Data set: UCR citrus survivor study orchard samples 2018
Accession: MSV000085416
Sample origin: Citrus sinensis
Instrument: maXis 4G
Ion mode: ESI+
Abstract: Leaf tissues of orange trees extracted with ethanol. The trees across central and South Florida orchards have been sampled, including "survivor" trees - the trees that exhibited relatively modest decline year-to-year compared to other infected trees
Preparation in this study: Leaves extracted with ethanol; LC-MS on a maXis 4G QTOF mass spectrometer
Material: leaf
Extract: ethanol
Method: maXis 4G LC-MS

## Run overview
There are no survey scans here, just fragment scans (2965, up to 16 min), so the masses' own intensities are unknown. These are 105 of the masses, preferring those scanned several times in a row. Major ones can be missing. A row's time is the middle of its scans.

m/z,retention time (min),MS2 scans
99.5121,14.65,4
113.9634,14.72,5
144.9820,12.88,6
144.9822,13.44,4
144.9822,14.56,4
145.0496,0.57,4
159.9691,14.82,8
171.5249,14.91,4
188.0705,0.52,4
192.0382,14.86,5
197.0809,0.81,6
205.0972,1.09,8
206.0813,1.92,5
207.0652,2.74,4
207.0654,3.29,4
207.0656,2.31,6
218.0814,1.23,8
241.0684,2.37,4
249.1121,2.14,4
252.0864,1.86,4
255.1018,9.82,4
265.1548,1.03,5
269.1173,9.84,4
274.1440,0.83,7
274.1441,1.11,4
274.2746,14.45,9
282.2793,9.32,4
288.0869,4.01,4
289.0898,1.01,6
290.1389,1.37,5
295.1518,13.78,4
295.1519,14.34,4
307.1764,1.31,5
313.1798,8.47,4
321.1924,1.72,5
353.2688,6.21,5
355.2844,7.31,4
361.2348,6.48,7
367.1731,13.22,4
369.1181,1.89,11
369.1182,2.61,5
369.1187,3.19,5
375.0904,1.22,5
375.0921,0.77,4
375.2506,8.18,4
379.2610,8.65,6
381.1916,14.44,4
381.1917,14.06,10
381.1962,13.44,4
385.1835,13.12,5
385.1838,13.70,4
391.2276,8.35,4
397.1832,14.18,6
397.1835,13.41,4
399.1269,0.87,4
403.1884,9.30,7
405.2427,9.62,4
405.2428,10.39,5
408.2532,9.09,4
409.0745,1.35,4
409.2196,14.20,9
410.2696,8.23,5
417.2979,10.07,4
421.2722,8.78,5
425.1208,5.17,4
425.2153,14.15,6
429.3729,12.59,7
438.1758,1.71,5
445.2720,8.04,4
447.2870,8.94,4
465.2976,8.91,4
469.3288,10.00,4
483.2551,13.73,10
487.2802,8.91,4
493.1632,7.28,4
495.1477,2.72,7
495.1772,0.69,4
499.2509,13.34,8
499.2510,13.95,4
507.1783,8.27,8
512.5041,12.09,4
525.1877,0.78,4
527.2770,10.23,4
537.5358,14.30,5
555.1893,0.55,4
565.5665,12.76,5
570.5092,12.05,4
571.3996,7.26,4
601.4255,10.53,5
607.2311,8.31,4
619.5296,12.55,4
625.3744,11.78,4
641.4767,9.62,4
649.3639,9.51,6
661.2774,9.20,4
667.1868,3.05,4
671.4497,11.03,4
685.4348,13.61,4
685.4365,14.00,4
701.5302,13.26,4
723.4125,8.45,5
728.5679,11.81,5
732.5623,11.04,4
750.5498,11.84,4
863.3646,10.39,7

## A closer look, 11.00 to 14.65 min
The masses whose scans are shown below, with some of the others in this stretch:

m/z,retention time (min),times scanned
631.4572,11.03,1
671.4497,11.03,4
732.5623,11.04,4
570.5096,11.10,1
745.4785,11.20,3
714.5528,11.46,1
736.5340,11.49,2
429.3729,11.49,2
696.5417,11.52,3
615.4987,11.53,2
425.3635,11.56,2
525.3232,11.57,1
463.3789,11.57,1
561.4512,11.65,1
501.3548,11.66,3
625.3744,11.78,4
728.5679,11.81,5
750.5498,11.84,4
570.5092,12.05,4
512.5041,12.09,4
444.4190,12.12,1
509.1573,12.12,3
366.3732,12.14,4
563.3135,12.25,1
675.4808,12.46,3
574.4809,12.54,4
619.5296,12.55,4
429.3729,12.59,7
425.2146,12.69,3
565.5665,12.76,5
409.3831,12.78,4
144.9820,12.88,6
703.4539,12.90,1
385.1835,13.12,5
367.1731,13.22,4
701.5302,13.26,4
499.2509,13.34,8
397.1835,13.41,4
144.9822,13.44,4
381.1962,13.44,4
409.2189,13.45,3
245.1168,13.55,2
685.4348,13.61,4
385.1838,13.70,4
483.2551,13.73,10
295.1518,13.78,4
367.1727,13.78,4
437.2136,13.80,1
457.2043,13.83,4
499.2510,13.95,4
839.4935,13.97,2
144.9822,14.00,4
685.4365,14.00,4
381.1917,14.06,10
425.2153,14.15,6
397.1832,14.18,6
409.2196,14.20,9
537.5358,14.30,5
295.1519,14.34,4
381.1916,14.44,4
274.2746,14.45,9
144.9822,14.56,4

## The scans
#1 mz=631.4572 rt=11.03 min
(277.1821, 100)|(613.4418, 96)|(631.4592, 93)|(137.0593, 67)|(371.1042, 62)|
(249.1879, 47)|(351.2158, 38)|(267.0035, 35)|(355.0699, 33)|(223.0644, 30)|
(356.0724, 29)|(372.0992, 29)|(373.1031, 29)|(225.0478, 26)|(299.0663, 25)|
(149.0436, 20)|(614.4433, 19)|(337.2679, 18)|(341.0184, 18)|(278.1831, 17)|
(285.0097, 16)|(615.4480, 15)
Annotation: Composition C38H63O7+; not identified further. This scan alone may not settle the call. Much of the strong signal is not assigned to this ion.

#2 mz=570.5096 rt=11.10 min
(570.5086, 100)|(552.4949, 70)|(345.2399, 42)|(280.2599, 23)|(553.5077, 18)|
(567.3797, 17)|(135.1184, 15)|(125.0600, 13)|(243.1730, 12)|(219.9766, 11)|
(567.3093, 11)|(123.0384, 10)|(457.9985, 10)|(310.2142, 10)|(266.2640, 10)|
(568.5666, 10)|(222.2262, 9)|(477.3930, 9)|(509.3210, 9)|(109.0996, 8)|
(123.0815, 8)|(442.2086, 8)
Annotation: Best ion formula, uncertain: C34H68NO5+. This scan alone may not settle the call.

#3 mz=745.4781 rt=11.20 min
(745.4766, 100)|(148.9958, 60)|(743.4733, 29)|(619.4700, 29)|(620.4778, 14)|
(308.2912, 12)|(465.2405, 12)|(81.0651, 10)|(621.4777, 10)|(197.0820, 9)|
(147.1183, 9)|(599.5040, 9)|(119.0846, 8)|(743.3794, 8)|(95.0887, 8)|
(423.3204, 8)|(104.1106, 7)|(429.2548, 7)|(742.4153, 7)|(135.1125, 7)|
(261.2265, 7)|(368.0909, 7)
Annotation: Best ion formula, uncertain: C41H71NaO8P+. This ion alone may not settle the call.

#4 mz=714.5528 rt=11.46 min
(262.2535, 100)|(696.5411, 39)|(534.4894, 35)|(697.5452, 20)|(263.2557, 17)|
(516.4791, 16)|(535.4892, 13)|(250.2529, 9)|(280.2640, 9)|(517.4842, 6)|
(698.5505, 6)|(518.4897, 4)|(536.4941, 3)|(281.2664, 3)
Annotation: A weak lead: HexCer 34:2;O3, C40H75NO9, [M+H]+.
Annotated peaks:
250.2529 = C17H32N+
262.2535 = C18H32N+
280.2640 = C18H34NO+
696.5411 = C40H74NO8+ loss of H2O

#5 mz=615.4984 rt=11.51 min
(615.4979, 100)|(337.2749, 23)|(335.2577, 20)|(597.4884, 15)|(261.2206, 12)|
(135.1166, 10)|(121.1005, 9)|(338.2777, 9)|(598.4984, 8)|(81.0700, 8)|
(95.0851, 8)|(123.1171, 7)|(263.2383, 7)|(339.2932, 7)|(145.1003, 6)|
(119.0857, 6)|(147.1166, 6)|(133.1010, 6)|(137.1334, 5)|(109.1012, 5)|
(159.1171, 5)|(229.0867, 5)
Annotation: Composition C39H67O5+; not identified further. Likely class: Glycerolipids.
Annotated peaks:
81.0700 = C6H9+
95.0851 = C7H11+
109.1012 = C8H13+
119.0857 = C9H11+
121.1005 = C9H13+
123.1171 = C9H15+
133.1010 = C10H13+
135.1166 = C10H15+
145.1003 = C11H13+
147.1166 = C11H15+
159.1171 = C12H15+
261.2206 = C18H29O+
335.2577 = C21H35O3+
597.4884 = C39H65O4+ loss of H2O
615.4979 = C39H67O5+ precursor

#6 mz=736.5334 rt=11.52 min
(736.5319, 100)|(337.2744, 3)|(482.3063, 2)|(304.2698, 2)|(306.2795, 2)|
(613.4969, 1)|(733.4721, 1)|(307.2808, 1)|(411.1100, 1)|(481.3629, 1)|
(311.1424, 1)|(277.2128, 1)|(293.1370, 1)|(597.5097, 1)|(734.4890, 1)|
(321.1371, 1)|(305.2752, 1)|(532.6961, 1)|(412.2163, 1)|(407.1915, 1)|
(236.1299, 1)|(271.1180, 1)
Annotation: Elutes with scan 4, and the two masses fit one molecule, C40H75NO9, as [M+H]+ there and [M+Na]+ here. The ion is then C40H75NNaO9+.

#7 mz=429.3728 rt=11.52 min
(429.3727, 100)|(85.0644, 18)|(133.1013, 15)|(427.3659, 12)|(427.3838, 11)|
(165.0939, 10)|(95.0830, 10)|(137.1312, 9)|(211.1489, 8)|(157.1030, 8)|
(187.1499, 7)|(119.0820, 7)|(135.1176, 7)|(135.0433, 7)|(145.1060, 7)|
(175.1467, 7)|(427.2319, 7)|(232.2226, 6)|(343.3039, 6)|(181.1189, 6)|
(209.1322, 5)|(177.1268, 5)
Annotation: Best ion formula, uncertain: C29H49O2+.

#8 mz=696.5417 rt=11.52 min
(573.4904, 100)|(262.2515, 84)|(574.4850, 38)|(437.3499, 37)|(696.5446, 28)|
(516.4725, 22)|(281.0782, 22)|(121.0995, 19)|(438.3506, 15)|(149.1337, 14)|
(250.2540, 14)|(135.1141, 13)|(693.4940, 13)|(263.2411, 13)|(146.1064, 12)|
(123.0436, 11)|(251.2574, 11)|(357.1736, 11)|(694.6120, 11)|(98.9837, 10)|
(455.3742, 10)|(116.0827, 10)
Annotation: Appears at about the same time as scan 4, and the two masses fit one molecule, C40H75NO9, as [M+H]+ there and [M+H-H2O]+ here. The ion is then C40H74NO8+.

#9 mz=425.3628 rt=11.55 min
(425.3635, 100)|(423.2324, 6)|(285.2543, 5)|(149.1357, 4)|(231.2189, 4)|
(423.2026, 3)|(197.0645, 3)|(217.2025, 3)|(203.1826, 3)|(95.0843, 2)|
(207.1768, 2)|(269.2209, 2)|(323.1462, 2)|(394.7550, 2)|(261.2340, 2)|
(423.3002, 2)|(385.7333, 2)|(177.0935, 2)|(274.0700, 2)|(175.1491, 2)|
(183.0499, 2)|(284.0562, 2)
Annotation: Best ion formula, uncertain: C26H49O4+. This scan alone may not settle the call.

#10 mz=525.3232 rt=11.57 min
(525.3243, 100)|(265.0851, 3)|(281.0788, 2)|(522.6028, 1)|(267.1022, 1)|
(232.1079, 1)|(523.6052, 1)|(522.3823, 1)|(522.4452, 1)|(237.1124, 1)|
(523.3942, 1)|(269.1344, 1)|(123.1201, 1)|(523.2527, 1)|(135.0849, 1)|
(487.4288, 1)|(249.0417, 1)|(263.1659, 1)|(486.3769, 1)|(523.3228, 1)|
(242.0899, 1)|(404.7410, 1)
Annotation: Best ion formula, uncertain: C36H42N2Na+. This ion alone may not settle the call.

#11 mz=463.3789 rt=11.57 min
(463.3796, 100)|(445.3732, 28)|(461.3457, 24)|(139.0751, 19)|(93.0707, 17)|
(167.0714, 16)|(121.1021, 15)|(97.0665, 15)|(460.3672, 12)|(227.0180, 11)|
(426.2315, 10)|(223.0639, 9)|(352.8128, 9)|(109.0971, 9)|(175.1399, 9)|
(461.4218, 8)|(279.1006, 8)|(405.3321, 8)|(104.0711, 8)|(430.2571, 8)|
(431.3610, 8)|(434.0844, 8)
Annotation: Composition C29H51O4+; not identified further. This scan alone may not settle the call.

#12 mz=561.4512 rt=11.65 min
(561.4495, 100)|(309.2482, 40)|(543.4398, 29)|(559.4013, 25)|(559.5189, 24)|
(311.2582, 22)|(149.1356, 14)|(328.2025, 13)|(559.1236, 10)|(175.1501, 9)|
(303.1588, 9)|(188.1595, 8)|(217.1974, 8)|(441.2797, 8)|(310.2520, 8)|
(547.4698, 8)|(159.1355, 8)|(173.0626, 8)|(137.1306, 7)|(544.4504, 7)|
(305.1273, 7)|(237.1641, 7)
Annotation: Best ion formula, uncertain: C35H61O5+.

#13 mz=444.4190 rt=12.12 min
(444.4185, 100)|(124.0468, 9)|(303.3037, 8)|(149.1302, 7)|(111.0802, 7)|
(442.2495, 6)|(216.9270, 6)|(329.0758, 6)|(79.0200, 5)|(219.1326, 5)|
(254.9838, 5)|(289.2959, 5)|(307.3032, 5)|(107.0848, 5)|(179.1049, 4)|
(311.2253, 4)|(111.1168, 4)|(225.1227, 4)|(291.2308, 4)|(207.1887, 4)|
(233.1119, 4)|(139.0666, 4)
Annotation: Best ion formula, uncertain: C30H54NO+. This scan alone may not settle the call.

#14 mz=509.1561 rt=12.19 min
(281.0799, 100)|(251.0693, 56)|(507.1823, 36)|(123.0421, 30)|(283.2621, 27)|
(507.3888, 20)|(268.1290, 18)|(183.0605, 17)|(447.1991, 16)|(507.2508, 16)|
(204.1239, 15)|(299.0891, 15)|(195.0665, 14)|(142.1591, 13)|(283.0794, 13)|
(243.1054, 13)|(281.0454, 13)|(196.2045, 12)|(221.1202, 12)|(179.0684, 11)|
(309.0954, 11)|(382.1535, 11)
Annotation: Small ions: 142.1591 C9H20N+.

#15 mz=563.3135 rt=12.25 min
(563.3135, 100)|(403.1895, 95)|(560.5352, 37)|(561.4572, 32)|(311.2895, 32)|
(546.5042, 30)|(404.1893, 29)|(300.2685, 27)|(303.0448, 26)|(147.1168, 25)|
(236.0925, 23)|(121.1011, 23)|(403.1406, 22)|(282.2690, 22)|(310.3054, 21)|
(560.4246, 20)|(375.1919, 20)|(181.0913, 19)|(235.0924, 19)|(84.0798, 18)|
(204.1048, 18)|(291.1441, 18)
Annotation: Small ions: 147.1168 C11H15+, 121.1011 C9H13+.

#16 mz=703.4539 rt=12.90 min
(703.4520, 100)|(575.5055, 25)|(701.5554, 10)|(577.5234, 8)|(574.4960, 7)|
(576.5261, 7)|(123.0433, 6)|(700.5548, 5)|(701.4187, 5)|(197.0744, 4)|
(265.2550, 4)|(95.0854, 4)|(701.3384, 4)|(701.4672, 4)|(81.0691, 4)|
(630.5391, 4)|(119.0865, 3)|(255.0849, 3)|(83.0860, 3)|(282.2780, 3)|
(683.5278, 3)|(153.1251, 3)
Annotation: Small ions: 95.0854 C7H11+, 83.0860 C6H11+.

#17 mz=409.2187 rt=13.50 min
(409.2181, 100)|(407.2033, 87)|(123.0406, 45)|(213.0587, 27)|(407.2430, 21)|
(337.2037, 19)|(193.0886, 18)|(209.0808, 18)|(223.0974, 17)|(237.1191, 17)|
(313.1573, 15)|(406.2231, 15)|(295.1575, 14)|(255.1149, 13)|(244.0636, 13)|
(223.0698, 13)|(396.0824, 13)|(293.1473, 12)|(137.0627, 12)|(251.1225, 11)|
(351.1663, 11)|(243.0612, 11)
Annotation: Unassigned.

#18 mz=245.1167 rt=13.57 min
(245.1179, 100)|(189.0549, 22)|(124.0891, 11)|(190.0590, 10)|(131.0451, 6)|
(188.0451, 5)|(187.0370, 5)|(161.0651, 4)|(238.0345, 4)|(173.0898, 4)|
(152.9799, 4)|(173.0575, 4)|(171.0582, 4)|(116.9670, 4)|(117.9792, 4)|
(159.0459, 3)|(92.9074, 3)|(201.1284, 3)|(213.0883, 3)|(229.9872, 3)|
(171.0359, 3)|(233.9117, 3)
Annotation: Best ion formula, uncertain: C15H17O3+.

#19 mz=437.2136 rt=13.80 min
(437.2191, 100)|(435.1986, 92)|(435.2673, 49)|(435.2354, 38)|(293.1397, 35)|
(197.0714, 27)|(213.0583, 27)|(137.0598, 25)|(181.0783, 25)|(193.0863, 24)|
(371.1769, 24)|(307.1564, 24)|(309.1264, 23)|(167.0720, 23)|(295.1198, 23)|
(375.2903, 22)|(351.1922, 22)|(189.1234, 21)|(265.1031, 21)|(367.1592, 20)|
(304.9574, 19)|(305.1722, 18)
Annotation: Precursor loses C5H8O4 to 305.1722. Small ions: 137.0598 C8H9O2+.

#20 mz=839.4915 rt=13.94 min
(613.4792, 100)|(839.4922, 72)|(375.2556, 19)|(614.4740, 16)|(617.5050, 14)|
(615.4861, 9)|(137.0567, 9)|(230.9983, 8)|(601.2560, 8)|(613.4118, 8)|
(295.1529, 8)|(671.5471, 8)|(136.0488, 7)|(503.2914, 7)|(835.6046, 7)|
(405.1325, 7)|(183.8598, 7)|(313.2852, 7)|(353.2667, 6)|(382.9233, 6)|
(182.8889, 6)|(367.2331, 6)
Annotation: Best ion formula, uncertain: C46H72NaO12+.
Annotated peaks:
137.0567 = C6H10NaO2+
295.1529 = C16H23O5+
353.2667 = C19H38NaO4+
367.2331 = C17H35O8+
405.1325 = C24H21O6+
613.4792 = C37H66NaO5+
839.4922 = C46H72NaO12+ precursor

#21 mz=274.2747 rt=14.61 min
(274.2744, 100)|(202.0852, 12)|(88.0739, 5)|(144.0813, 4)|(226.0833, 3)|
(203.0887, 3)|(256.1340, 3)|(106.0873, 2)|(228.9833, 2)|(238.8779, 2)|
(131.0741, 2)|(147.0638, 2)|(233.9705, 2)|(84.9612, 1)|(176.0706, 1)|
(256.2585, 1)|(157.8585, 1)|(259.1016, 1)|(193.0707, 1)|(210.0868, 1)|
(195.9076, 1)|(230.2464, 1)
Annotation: Composition C16H36NO2+; not identified further. This scan alone may not settle the call.

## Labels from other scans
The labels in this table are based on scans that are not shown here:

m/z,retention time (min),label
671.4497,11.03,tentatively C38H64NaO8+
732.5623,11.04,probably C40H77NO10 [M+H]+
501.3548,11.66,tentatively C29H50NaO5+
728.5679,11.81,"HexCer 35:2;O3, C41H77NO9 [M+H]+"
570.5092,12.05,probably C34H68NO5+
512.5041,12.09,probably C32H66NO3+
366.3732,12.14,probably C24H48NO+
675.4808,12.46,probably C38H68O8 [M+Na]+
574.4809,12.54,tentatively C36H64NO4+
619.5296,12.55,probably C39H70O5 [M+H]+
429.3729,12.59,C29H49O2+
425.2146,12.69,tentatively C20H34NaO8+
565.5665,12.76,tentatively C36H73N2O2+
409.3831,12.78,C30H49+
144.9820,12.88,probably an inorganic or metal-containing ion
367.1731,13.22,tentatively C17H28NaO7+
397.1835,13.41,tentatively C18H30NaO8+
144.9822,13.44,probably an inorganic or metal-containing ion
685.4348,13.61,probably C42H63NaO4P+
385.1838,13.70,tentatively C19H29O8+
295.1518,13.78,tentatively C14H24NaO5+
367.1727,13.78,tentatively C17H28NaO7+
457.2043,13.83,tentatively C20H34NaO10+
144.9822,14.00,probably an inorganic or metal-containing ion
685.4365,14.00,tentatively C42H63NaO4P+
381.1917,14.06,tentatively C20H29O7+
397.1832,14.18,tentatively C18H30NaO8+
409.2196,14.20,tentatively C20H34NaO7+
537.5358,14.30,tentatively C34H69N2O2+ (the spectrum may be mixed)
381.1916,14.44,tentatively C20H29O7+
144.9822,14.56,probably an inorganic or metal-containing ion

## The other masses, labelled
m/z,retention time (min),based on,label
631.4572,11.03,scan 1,probably C38H63O7+ (the spectrum may be mixed)
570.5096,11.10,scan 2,tentatively C34H68NO5+
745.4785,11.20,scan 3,tentatively C41H71NaO8P+
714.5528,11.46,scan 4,"tentatively HexCer 34:2;O3, C40H75NO9 [M+H]+"
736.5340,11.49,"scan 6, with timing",probably [M+Na]+ of the molecule that gives 714.5528 (tentatively HexCer 34:2;O3)
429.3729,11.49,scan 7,tentatively C29H49O2+
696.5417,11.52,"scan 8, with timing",probably [M+H-H2O]+ of the molecule that gives 714.5528 (tentatively HexCer 34:2;O3)
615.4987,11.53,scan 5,C39H67O5+
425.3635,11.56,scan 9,tentatively C26H49O4+
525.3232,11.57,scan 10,tentatively C36H42N2Na+
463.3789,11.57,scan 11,probably C29H51O4+
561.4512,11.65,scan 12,tentatively C35H61O5+
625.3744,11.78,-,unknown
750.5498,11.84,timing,probably [M+Na]+ of the molecule that gives 728.5679 (HexCer 35:2;O3)
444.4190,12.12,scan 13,tentatively C30H54NO+
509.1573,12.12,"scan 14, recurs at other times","unknown (perhaps background, or a peak's tail)"
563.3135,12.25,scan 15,unknown
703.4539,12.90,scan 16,unknown
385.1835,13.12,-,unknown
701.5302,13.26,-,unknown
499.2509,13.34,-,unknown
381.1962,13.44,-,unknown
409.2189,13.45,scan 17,unknown
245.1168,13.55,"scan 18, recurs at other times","tentatively C15H17O3+ (perhaps background, or a peak's tail)"
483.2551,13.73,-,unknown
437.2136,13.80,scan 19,unknown
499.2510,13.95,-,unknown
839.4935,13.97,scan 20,tentatively C46H72NaO12+
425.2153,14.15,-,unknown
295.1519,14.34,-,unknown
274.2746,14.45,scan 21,probably C16H36NO2+

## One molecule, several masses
- At 11.46 min, 3 masses probably come from one molecule, tentatively HexCer 34:2;O3 (C40H75NO9): 714.5528 [M+H]+, 736.5340 [M+Na]+ and 696.5417 [M+H-H2O]+.
- At 11.81 min, 2 masses probably come from one molecule, HexCer 35:2;O3 (C41H77NO9): 728.5679 [M+H]+ and 750.5498 [M+Na]+.